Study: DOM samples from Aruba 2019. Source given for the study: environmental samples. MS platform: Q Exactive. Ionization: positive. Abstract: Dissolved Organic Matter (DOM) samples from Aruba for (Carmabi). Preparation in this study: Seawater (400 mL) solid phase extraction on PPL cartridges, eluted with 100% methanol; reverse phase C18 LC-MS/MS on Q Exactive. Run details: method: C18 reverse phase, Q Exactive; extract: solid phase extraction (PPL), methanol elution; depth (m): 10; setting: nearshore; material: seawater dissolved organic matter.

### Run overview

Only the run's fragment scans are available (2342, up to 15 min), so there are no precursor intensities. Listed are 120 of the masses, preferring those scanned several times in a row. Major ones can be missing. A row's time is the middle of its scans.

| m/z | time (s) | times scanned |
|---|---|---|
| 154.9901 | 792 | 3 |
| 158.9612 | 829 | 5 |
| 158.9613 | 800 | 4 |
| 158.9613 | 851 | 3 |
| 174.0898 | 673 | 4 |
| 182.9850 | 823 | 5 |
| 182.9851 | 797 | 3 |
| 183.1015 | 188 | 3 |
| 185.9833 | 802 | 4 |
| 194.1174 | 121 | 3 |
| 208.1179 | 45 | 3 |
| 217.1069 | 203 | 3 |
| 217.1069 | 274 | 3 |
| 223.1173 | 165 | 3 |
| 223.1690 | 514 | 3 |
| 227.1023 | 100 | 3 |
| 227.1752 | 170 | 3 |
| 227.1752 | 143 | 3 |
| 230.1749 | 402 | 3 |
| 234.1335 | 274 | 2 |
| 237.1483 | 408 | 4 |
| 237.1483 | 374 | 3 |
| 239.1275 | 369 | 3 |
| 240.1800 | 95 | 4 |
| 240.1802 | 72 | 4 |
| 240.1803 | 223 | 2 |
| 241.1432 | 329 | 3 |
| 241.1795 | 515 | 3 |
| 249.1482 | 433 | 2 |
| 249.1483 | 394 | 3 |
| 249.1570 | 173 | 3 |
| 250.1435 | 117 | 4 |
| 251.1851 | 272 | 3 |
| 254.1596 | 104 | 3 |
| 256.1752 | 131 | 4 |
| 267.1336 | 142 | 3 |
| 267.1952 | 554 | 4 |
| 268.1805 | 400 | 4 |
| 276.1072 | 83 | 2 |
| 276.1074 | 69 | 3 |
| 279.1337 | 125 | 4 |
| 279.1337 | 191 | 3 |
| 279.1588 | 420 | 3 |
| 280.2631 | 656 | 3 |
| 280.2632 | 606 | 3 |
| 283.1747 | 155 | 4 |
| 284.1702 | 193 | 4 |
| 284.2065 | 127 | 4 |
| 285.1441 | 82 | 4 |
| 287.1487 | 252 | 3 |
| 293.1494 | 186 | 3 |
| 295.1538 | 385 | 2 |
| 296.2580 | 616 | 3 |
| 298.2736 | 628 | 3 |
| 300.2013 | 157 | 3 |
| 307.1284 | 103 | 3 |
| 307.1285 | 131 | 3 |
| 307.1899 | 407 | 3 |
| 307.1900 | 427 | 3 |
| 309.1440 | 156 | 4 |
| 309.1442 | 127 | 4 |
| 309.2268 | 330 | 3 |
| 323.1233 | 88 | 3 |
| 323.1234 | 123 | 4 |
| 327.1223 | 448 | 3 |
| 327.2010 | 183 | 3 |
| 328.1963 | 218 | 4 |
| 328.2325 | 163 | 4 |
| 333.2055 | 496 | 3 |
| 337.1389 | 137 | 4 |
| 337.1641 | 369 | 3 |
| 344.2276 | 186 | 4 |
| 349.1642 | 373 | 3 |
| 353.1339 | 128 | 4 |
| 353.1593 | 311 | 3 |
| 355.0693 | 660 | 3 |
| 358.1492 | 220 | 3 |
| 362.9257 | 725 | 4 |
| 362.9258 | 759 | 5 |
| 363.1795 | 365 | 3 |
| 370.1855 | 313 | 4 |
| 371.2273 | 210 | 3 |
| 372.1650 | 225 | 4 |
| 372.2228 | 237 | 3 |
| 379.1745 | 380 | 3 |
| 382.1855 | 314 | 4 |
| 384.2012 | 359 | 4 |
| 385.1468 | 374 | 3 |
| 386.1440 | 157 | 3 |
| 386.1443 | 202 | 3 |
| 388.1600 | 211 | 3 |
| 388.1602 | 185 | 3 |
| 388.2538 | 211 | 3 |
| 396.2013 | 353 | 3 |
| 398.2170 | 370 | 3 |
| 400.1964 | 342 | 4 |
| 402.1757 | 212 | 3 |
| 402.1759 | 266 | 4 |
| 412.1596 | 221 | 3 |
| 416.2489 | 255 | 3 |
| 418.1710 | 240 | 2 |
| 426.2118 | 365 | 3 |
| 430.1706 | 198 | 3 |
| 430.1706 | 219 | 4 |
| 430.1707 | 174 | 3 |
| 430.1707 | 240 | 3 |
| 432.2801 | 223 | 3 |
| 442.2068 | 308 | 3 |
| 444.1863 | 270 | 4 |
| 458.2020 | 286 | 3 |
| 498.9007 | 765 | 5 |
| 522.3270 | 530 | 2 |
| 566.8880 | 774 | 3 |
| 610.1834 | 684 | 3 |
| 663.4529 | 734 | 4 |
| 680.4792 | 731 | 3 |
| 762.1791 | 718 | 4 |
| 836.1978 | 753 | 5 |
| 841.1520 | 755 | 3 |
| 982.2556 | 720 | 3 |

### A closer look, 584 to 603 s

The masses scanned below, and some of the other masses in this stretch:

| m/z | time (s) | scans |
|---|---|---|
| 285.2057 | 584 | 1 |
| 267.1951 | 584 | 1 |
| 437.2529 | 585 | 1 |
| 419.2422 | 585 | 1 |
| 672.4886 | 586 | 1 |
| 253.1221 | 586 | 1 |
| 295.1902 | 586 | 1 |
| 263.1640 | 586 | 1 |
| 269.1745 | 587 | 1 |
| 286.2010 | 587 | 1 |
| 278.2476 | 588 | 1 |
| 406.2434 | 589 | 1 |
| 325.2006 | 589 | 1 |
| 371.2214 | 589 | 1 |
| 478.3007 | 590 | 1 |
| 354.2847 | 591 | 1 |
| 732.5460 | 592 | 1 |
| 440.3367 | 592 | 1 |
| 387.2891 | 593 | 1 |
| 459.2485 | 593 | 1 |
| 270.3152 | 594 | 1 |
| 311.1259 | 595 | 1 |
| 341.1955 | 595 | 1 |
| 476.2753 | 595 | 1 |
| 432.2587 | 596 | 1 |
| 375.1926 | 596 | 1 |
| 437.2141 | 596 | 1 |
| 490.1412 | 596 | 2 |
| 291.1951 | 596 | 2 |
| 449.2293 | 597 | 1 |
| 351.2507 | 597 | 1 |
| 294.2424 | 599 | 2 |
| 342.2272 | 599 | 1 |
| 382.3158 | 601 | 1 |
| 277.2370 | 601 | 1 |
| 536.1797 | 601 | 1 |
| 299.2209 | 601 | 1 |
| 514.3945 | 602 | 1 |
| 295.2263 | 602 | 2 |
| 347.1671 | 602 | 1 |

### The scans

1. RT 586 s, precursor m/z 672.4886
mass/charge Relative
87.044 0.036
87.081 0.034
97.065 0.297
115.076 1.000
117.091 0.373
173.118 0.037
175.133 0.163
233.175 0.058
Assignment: Ion C33H70NO12+, likely [M+NH4]+ of C33H66O12; structure open. Confidence 0.85.
Annotated peaks: 233.175 C12H25O4+ | 175.133 C9H19O3+ | 117.091 C6H13O2+ | 115.076 C6H11O2+ | 97.065 C6H9O+
Candidates for C33H66O12 [M+NH4]+, with the chance of each: CC(O)COC(C)COC(C)COC(C)COC(C)COC(C)COC(C)COC(C)COC(C)COC(C)COCC1CO1 (in silico): 13% | not listed: 87%

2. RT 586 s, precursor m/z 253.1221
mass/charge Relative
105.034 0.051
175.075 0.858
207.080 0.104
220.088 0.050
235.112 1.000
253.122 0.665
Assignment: Ion C17H17O2+, likely [M+H]+ of C17H16O2; structure open. Confidence 0.99.
Annotated peaks: 253.122 C17H17O2+ precursor | 235.112 C17H15O+ (H2O lost) | 207.080 C15H11O+ (C2H6O lost) | 175.075 C11H11O2+ (C6H6 lost) | 105.034 C7H5O+

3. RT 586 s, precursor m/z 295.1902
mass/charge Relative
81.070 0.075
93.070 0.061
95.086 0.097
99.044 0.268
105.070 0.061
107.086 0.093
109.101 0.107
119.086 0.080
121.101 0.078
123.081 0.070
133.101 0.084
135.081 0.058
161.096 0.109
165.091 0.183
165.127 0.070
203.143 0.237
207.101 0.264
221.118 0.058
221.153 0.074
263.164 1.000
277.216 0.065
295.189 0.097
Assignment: Ion C17H27O4+, likely [M+H]+ of C17H26O4; structure open. Confidence 0.93.
Annotated peaks: 295.189 C17H27O4+ precursor | 263.164 C16H23O3+ (CH4O lost) | 221.153 C14H21O2+ (C3H6O2 lost) | 221.118 C13H17O3+ (C4H10O lost) | 207.101 C12H15O3+ (C5H12O lost) | 203.143 C14H19O+ (C3H8O3 lost) | 165.127 C11H17O+ | 165.091 C10H13O2+ | 161.096 C11H13O+ | 135.081 C9H11O+ | 133.101 C10H13+ | 123.081 C8H11O+ | 121.101 C9H13+ | 119.086 C9H11+ | 109.101 C8H13+ | 107.086 C8H11+ | 105.070 C8H9+ | 99.044 C5H7O2+ | 95.086 C7H11+ | 93.070 C7H9+ | 81.070 C6H9+

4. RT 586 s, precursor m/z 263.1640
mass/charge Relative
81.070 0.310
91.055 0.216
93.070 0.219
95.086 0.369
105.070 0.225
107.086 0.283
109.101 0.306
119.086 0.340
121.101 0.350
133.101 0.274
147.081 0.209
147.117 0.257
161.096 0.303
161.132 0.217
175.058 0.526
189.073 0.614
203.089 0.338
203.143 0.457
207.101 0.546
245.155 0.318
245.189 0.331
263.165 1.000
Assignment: The ion is C16H23O3+. Confidence 1.00.
Annotated peaks: 263.165 C16H23O3+ precursor | 207.101 C12H15O3+ (C4H8 lost) | 203.143 C14H19O+ (C2H4O2 lost) | 161.132 C12H17+ | 161.096 C11H13O+ | 147.117 C11H15+ | 147.081 C10H11O+ | 133.101 C10H13+ | 121.101 C9H13+ | 119.086 C9H11+ | 109.101 C8H13+ | 107.086 C8H11+ | 105.070 C8H9+ | 95.086 C7H11+ | 93.070 C7H9+ | 91.055 C7H7+ | 81.070 C6H9+

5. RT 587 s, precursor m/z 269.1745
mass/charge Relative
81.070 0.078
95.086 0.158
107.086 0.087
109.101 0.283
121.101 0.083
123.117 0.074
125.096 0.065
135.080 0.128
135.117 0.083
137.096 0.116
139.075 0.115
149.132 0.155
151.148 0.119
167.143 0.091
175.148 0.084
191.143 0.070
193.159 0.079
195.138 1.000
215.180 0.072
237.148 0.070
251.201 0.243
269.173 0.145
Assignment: The ion is C15H25O4+. Confidence 0.99.
Annotated peaks: 269.173 C15H25O4+ precursor | 237.148 C14H21O3+ (CH4O lost) | 195.138 C12H19O2+ (C3H6O2 lost) | 193.159 C13H21O+ (C2H4O3 lost) | 191.143 C13H19O+ (C2H6O3 lost) | 175.148 C13H19+ (C2H6O4 lost) | 167.143 C11H19O+ | 151.148 C11H19+ | 149.132 C11H17+ | 139.075 C8H11O2+ | 137.096 C9H13O+ | 135.117 C10H15+ | 135.080 C9H11O+ | 125.096 C8H13O+ | 123.117 C9H15+ | 121.101 C9H13+ | 109.101 C8H13+ | 107.086 C8H11+ | 95.086 C7H11+ | 81.070 C6H9+

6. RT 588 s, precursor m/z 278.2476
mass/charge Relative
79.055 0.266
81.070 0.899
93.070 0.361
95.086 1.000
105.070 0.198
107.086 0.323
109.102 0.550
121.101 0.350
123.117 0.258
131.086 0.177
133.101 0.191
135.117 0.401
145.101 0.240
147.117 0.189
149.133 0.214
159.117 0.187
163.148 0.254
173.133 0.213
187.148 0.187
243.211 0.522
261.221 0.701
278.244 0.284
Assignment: Likely the lipid FA 18:3 amide (C18H31NO, [M+H]+). Confidence 0.77.
Annotated peaks: 261.221 C18H29O+ (NH3 lost) | 243.211 C18H27+ (H2O + NH3 lost) | 163.148 C12H19+ | 149.133 C11H17+ | 147.117 C11H15+ | 145.101 C11H13+ | 135.117 C10H15+ | 133.101 C10H13+ | 131.086 C10H11+ | 123.117 C9H15+ | 121.101 C9H13+ | 109.102 C8H13+ | 107.086 C8H11+ | 105.070 C8H9+ | 95.086 C7H11+ | 93.070 C7H9+ | 81.070 C6H9+ | 79.055 C6H7+

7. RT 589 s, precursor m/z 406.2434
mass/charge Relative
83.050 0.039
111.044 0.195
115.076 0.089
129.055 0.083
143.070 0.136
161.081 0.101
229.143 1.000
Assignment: Ion C19H36NO8+, likely [M+NH4]+ of C19H32O8; structure open. Confidence 0.99.
Annotated peaks: 229.143 C12H21O4+ | 161.081 C7H13O4+ | 143.070 C7H11O3+ | 129.055 C6H9O3+ | 115.076 C6H11O2+ | 111.044 C6H7O2+
Candidates for C19H32O8 [M+NH4]+, with the chance of each: COC(=O)CCCCC(=O)OCC(C)(C)COC(=O)CCCCC(=O)OC (in silico): 12% | not listed: 88%

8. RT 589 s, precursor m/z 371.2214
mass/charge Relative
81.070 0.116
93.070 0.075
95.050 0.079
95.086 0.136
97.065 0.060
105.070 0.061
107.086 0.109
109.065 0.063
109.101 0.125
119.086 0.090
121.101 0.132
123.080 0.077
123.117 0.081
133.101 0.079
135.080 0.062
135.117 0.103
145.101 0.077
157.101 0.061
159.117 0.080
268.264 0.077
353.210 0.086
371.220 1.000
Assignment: Best ion formula, uncertain: C23H31O4+. This ion alone may not settle the call. Confidence 0.56.
Annotated peaks: 371.220 C23H31O4+ precursor | 159.117 C12H15+ | 157.101 C12H13+ | 145.101 C11H13+ | 135.117 C10H15+ | 135.080 C9H11O+ | 133.101 C10H13+ | 123.117 C9H15+ | 123.080 C8H11O+ | 121.101 C9H13+ | 119.086 C9H11+ | 109.101 C8H13+ | 109.065 C7H9O+ | 107.086 C8H11+ | 105.070 C8H9+ | 97.065 C6H9O+ | 95.086 C7H11+ | 95.050 C6H7O+ | 93.070 C7H9+ | 81.070 C6H9+

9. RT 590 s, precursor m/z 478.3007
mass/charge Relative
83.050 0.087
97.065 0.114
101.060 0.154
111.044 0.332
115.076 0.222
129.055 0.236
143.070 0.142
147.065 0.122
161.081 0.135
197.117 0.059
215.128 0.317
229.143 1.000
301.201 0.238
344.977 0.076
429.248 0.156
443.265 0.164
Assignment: Ion C23H44NO9+, likely [M+NH4]+ of C23H40O9; structure open. Confidence 0.98.
Annotated peaks: 443.265 C23H39O8+ (H2O + NH3 lost) | 429.248 C22H37O8+ | 301.201 C16H29O5+ | 229.143 C12H21O4+ | 215.128 C11H19O4+ | 197.117 C11H17O3+ | 161.081 C7H13O4+ | 147.065 C6H11O4+ | 143.070 C7H11O3+ | 129.055 C6H9O3+ | 115.076 C6H11O2+ | 111.044 C6H7O2+ | 101.060 C5H9O2+ | 97.065 C6H9O+ | 83.050 C5H7O+

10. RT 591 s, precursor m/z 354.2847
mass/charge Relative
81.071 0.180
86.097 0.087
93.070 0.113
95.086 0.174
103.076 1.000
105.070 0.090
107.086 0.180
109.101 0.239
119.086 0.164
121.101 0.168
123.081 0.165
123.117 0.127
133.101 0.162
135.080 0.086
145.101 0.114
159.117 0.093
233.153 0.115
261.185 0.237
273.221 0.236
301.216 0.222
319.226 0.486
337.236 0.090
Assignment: Ion C17H40NO6+, likely [M+NH4]+ of C17H36O6; structure open. A better scan would help confirm this. Confidence 0.83.
Annotated peaks: 159.117 C12H15+ | 145.101 C11H13+ | 135.080 C9H11O+ | 133.101 C10H13+ | 123.117 C9H15+ | 123.081 C8H11O+ | 121.101 C9H13+ | 119.086 C9H11+ | 109.101 C8H13+ | 107.086 C8H11+ | 105.070 C8H9+ | 103.076 C5H11O2+ | 95.086 C7H11+ | 93.070 C7H9+ | 81.071 C6H9+
Candidates for C17H36O6 [M+NH4]+, with the chance of each: CCCCOCCOCCOCOCCOCCOCCCC: 39% | CC(C)COCCOCCOCOCCOCCOCC(C)C: 10% | not listed: 51%

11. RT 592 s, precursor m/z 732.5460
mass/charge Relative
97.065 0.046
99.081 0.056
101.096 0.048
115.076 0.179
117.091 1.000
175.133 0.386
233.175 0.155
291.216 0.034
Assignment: [M+NH4]+ of C36H74O13, probably PPG (12), CC(O)COC(C)COC(C)COC(C)COC(C)COC(C)COC(C)COC(C)COC(C)COC(C)COC(C)COC(C)CO. Confidence 0.89. Class: Organooxygen compounds.
Annotated peaks: 233.175 C12H25O4+ | 175.133 C9H19O3+ | 117.091 C6H13O2+ | 115.076 C6H11O2+ | 101.096 C6H13O+ | 99.081 C6H11O+ | 97.065 C6H9O+
Candidates for C36H74O13 [M+NH4]+, with the chance of each: PPG (12), CC(O)COC(C)COC(C)COC(C)COC(C)COC(C)COC(C)COC(C)COC(C)COC(C)COC(C)COC(C)CO: 89% | not listed: 11%

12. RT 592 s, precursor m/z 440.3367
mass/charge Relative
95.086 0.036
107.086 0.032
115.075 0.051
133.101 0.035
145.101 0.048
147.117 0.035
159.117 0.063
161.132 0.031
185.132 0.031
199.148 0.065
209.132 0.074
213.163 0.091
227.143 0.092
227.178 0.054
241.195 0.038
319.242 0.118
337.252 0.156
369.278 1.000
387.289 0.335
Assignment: Tentative: Cholic Acid, Methyl Ester (C25H42O5, [M+NH4]+), C1C(O)CCC2(C)C1CC(O)C1C2CC(O)C2(C)C(C(C)CCC(=O)OC)CCC12, or a close isomer. (Lipids and lipid-like molecules > Steroids and steroid derivatives).
Annotated peaks: 387.289 C25H39O3+ (2 H2O + NH3 lost) | 369.278 C25H37O2+ | 337.252 C24H33O+ | 241.195 C18H25+ | 213.163 C16H21+ | 209.132 C16H17+ | 199.148 C15H19+ | 159.117 C12H15+ | 115.075 C6H11O2+

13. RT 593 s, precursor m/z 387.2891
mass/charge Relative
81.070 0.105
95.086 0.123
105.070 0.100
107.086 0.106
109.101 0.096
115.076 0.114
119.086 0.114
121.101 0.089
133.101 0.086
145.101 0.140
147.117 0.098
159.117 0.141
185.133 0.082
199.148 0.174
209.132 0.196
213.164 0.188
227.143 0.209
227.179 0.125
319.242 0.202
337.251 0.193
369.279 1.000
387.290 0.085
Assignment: Appears at about the same time as scan 12, and the two masses fit one molecule, C25H42O5, as [M+NH4]+ there and [M+H-2H2O]+ here. So this ion is probably C25H39O3+.
Annotated peaks: 387.290 C25H39O3+ precursor | 369.279 C25H37O2+ (H2O lost) | 319.242 C24H31+ | 227.143 C16H19O+ | 213.164 C16H21+ | 209.132 C16H17+ | 199.148 C15H19+ | 185.133 C14H17+ | 159.117 C12H15+ | 147.117 C11H15+ | 145.101 C11H13+ | 133.101 C10H13+ | 121.101 C9H13+ | 119.086 C9H11+ | 115.076 C6H11O2+ | 109.101 C8H13+ | 107.086 C8H11+ | 105.070 C8H9+ | 95.086 C7H11+ | 81.070 C6H9+

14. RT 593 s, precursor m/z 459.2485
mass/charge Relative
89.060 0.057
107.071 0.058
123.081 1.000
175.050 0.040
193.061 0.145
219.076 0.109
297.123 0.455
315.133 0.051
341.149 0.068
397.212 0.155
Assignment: Ion C25H35N2O6+, likely [M+H]+ of C25H34N2O6; structure open. Confidence 0.90.
Annotated peaks: 397.212 C23H29N2O4+ (C2H6O2 lost) | 341.149 C19H21N2O4+ | 315.133 C17H19N2O4+ | 297.123 C17H17N2O3+ | 219.076 C11H11N2O3+ | 193.061 C9H9N2O3+ | 175.050 C9H7N2O2+ | 123.081 C8H11O+ | 107.071 C4H11O3+

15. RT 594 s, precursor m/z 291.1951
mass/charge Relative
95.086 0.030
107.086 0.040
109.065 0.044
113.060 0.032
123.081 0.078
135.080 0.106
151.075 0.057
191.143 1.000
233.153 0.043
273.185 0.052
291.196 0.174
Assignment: The ion is C18H27O3+. Confidence 1.00.
Annotated peaks: 291.196 C18H27O3+ precursor | 273.185 C18H25O2+ (H2O lost) | 233.153 C15H21O2+ (C3H6O lost) | 191.143 C13H19O+ | 151.075 C9H11O2+ | 135.080 C9H11O+ | 123.081 C8H11O+ | 109.065 C7H9O+ | 107.086 C8H11+

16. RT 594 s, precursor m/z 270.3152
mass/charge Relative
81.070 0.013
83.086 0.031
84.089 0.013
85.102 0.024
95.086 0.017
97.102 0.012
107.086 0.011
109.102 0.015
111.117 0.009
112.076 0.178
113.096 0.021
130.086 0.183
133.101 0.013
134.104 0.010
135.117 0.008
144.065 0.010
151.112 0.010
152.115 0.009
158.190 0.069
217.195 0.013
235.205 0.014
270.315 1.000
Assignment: Best ion formula, uncertain: C18H40N+. The call may need more than this one scan.

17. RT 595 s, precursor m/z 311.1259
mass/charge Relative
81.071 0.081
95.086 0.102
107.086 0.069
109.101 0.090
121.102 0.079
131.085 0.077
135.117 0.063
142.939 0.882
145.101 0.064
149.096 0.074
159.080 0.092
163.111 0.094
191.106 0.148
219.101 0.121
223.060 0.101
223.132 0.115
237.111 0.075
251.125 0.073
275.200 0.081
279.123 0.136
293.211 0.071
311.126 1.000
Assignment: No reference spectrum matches. No formula scored well. By mass alone: 163.111 C11H15O+, 149.096 C10H13O+, 145.101 C11H13+, 135.117 C10H15+, 131.085 C10H11+, 121.102 C9H13+, 109.101 C8H13+, 107.086 C8H11+, 95.086 C7H11+.

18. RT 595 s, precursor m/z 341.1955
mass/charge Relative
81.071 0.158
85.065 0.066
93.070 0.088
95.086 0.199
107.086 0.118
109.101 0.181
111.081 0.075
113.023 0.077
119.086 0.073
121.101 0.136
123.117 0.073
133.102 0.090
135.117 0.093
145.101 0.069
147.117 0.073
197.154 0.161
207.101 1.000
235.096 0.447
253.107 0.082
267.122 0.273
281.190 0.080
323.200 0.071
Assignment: Ion C18H29O6+, likely [M+H]+ of C18H28O6; structure open. Confidence 0.76.
Annotated peaks: 253.107 C13H17O5+ (C5H12O lost) | 207.101 C12H15O3+ | 197.154 C12H21O2+ | 147.117 C11H15+ | 145.101 C11H13+ | 135.117 C10H15+ | 133.102 C10H13+ | 123.117 C9H15+ | 121.101 C9H13+ | 119.086 C9H11+ | 113.023 C5H5O3+ | 111.081 C7H11O+ | 109.101 C8H13+ | 107.086 C8H11+ | 95.086 C7H11+ | 93.070 C7H9+ | 85.065 C5H9O+ | 81.071 C6H9+

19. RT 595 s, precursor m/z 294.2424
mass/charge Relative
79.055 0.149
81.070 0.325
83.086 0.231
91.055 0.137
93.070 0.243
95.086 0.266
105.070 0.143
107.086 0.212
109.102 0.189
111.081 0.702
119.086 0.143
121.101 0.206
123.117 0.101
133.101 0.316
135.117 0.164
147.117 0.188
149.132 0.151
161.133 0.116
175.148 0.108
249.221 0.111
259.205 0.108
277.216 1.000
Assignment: The ion is C18H32NO2+. Confidence 1.00.
Annotated peaks: 277.216 C18H29O2+ (NH3 lost) | 249.221 C17H29O+ (CH3NO lost) | 175.148 C13H19+ | 161.133 C12H17+ | 149.132 C11H17+ | 147.117 C11H15+ | 135.117 C10H15+ | 133.101 C10H13+ | 123.117 C9H15+ | 121.101 C9H13+ | 119.086 C9H11+ | 111.081 C7H11O+ | 109.102 C8H13+ | 107.086 C8H11+ | 105.070 C8H9+ | 95.086 C7H11+ | 93.070 C7H9+ | 91.055 C7H7+ | 83.086 C6H11+ | 81.070 C6H9+ | 79.055 C6H7+

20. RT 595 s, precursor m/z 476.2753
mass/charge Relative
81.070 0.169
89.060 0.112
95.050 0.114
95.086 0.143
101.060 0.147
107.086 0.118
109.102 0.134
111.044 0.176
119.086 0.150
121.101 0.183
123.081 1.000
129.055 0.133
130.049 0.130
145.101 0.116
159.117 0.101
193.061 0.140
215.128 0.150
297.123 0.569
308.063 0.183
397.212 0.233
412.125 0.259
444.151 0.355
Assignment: Elutes with scan 14, and the two masses fit one molecule, C25H34N2O6, as [M+H]+ there and [M+NH4]+ here. The ion is then C25H38N3O6+.
Annotated peaks: 397.212 C23H29N2O4+ | 215.128 C11H19O4+ | 193.061 C9H9N2O3+ | 159.117 C12H15+ | 145.101 C11H13+ | 130.049 C5H8NO3+ | 129.055 C6H9O3+ | 123.081 C8H11O+ | 121.101 C9H13+ | 119.086 C9H11+ | 111.044 C6H7O2+ | 109.102 C8H13+ | 107.086 C8H11+ | 101.060 C5H9O2+ | 95.086 C7H11+ | 95.050 C6H7O+ | 81.070 C6H9+

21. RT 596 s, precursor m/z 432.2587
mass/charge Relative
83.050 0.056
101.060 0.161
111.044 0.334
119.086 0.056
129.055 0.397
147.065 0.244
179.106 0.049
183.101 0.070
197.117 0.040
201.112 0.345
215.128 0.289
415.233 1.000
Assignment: Ion C21H38NO8+, likely [M+NH4]+ of C21H34O8; structure open. Confidence 0.98.
Annotated peaks: 415.233 C21H35O8+ (NH3 lost) | 215.128 C11H19O4+ | 201.112 C10H17O4+ | 183.101 C10H15O3+ | 179.106 C11H15O2+ | 147.065 C6H11O4+ | 129.055 C6H9O3+ | 119.086 C9H11+ | 111.044 C6H7O2+ | 101.060 C5H9O2+ | 83.050 C5H7O+

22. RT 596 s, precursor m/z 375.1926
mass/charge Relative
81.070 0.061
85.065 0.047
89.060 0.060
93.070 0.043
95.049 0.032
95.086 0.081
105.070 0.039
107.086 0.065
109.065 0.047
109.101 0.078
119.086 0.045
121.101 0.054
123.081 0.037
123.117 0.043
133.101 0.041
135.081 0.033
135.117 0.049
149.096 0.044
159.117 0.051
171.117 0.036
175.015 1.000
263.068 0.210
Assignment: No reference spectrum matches. Formula candidates: C18H32O6P+, score 0.42. By mass alone: 159.117 C12H15+, 121.101 C9H13+, 109.101 C8H13+, 107.086 C8H11+, 95.086 C7H11+, 89.060 C4H9O2+, 81.070 C6H9+.

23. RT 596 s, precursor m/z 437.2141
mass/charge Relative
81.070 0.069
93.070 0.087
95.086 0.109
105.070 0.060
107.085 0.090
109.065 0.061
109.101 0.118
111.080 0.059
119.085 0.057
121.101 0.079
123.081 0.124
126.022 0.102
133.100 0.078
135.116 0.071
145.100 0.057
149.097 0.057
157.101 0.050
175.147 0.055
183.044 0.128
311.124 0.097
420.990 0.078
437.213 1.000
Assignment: Comes out with scan 21, and the two masses fit one molecule, C21H34O8, as [M+NH4]+ there and [M+Na]+ here. That would make the ion C21H34NaO8+.
Annotated peaks: 437.213 C21H34NaO8+ precursor | 183.044 C12H7O2+ | 175.147 C13H19+ | 157.101 C12H13+ | 149.097 C10H13O+ | 145.100 C11H13+ | 135.116 C10H15+ | 133.100 C10H13+ | 123.081 C8H11O+ | 121.101 C9H13+ | 119.085 C9H11+ | 111.080 C7H11O+ | 109.101 C8H13+ | 109.065 C7H9O+ | 107.085 C8H11+ | 105.070 C8H9+ | 95.086 C7H11+ | 93.070 C7H9+ | 81.070 C6H9+

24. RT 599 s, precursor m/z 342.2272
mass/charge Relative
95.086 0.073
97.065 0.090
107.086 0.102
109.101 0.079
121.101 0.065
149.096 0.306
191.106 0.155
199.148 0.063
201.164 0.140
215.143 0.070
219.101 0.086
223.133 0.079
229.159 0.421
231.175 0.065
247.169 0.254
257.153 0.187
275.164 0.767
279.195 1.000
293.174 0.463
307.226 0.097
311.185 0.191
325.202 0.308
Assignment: Ion C18H32NO5+, likely [M+NH4]+ of C18H28O5; structure open. Confidence 0.99.
Annotated peaks: 325.202 C18H29O5+ (NH3 lost) | 311.185 C17H27O5+ (CH5N lost) | 293.174 C17H25O4+ | 279.195 C17H27O3+ (CH5NO2 lost) | 275.164 C17H23O3+ | 257.153 C17H21O2+ | 247.169 C16H23O2+ | 231.175 C16H23O+ | 229.159 C16H21O+ | 223.133 C13H19O3+ | 215.143 C15H19O+ | 201.164 C15H21+ | 199.148 C15H19+ | 149.096 C10H13O+ | 121.101 C9H13+ | 109.101 C8H13+ | 107.086 C8H11+ | 97.065 C6H9O+ | 95.086 C7H11+

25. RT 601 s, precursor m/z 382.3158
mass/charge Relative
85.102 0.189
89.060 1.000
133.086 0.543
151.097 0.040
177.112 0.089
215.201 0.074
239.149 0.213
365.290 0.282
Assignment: Ion C19H44NO6+, likely [M+NH4]+ of C19H40O6; structure open. Confidence 1.00. Class: Organooxygen compounds.
Annotated peaks: 365.290 C19H41O6+ (NH3 lost) | 239.149 C10H23O6+ | 177.112 C8H17O4+ | 151.097 C6H15O4+ | 133.086 C6H13O3+ | 89.060 C4H9O2+ | 85.102 C6H13+

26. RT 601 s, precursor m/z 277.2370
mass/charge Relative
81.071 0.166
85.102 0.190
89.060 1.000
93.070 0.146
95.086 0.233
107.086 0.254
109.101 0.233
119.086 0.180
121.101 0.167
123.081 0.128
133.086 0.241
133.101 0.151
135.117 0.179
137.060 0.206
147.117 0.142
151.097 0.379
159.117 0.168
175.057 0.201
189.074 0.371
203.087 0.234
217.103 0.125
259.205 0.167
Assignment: Ion C15H33O4+, likely [M+H]+ of C15H32O4; structure open. Confidence 0.97.
Annotated peaks: 151.097 C6H15O4+ | 147.117 C11H15+ | 135.117 C10H15+ | 133.101 C10H13+ | 123.081 C8H11O+ | 121.101 C9H13+ | 119.086 C9H11+ | 109.101 C8H13+ | 107.086 C8H11+ | 95.086 C7H11+ | 93.070 C7H9+ | 85.102 C6H13+ | 81.071 C6H9+
Candidates for C15H32O4 [M+H]+, with the chance of each: 2-[2-(2-nonoxyethoxy)ethoxy]ethanol, CCCCCCCCCOCCOCCOCCO: 16% | not listed: 84%

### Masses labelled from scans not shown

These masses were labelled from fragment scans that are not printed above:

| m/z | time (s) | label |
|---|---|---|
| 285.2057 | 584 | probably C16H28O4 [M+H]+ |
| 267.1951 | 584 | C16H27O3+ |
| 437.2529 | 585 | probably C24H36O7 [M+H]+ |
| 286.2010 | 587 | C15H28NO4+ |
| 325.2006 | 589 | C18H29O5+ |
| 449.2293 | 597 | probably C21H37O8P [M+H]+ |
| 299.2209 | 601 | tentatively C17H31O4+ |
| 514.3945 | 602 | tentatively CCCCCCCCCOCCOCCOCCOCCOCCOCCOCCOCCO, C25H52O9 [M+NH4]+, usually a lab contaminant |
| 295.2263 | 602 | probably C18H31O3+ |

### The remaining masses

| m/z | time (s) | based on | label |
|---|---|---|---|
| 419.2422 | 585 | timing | probably [M+H-H2O]+ of the molecule that gives 437.2529 (C24H36O7) |
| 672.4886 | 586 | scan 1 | probably C33H66O12 [M+NH4]+ |
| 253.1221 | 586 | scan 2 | probably C17H16O2 [M+H]+ |
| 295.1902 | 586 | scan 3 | probably C17H26O4 [M+H]+ |
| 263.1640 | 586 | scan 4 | C16H23O3+ |
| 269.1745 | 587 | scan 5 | C15H25O4+ |
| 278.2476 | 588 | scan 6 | likely FA 18:3 amide, C18H31NO [M+H]+ |
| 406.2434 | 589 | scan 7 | probably C19H32O8 [M+NH4]+ |
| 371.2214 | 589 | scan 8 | tentatively C23H31O4+ |
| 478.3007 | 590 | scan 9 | probably C23H40O9 [M+NH4]+ |
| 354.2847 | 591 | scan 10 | probably C17H36O6 [M+NH4]+ |
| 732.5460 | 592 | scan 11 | likely PPG (12), C36H74O13 [M+NH4]+, usually a lab contaminant |
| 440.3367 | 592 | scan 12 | tentatively Cholic Acid, Methyl Ester or an isomer, C25H42O5 [M+NH4]+ |
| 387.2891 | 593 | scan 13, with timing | probably [M+H-2H2O]+ of the molecule that gives 440.3367 (tentatively Cholic Acid, Methyl Ester or an isomer) |
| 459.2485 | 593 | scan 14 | probably C25H34N2O6 [M+H]+ |
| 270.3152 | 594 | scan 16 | tentatively C18H40N+ |
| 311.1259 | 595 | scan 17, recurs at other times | unlabelled (perhaps background, or a peak's tail) |
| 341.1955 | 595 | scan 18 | probably C18H28O6 [M+H]+ |
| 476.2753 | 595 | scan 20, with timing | probably [M+NH4]+ of the molecule that gives 459.2485 (C25H34N2O6) |
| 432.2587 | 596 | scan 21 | probably C21H34O8 [M+NH4]+ |
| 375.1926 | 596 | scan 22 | unlabelled |
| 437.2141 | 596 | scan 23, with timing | probably [M+Na]+ of the molecule that gives 432.2587 (C21H34O8) |
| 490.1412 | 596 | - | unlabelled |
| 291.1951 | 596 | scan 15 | C18H27O3+ |
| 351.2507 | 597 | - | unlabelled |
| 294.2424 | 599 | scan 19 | C18H32NO2+ |
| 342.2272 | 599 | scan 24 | probably C18H28O5 [M+NH4]+ |
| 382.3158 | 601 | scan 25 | probably C19H40O6 [M+NH4]+ |
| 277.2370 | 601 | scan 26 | probably C15H32O4 [M+H]+ |
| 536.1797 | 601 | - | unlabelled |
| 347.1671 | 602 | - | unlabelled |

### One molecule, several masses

- At 585 s, 2 masses probably come from one molecule, C24H36O7: 437.2529 [M+H]+ and 419.2422 [M+H-H2O]+.
- At 592 s, 2 masses probably come from one molecule, tentatively Cholic Acid, Methyl Ester or an isomer (C25H42O5): 440.3367 [M+NH4]+ and 387.2891 [M+H-2H2O]+.
- At 593 s, 2 masses probably come from one molecule, C25H34N2O6: 459.2485 [M+H]+ and 476.2753 [M+NH4]+.
- At 596 s, 2 masses probably come from one molecule, C21H34O8: 432.2587 [M+NH4]+ and 437.2141 [M+Na]+.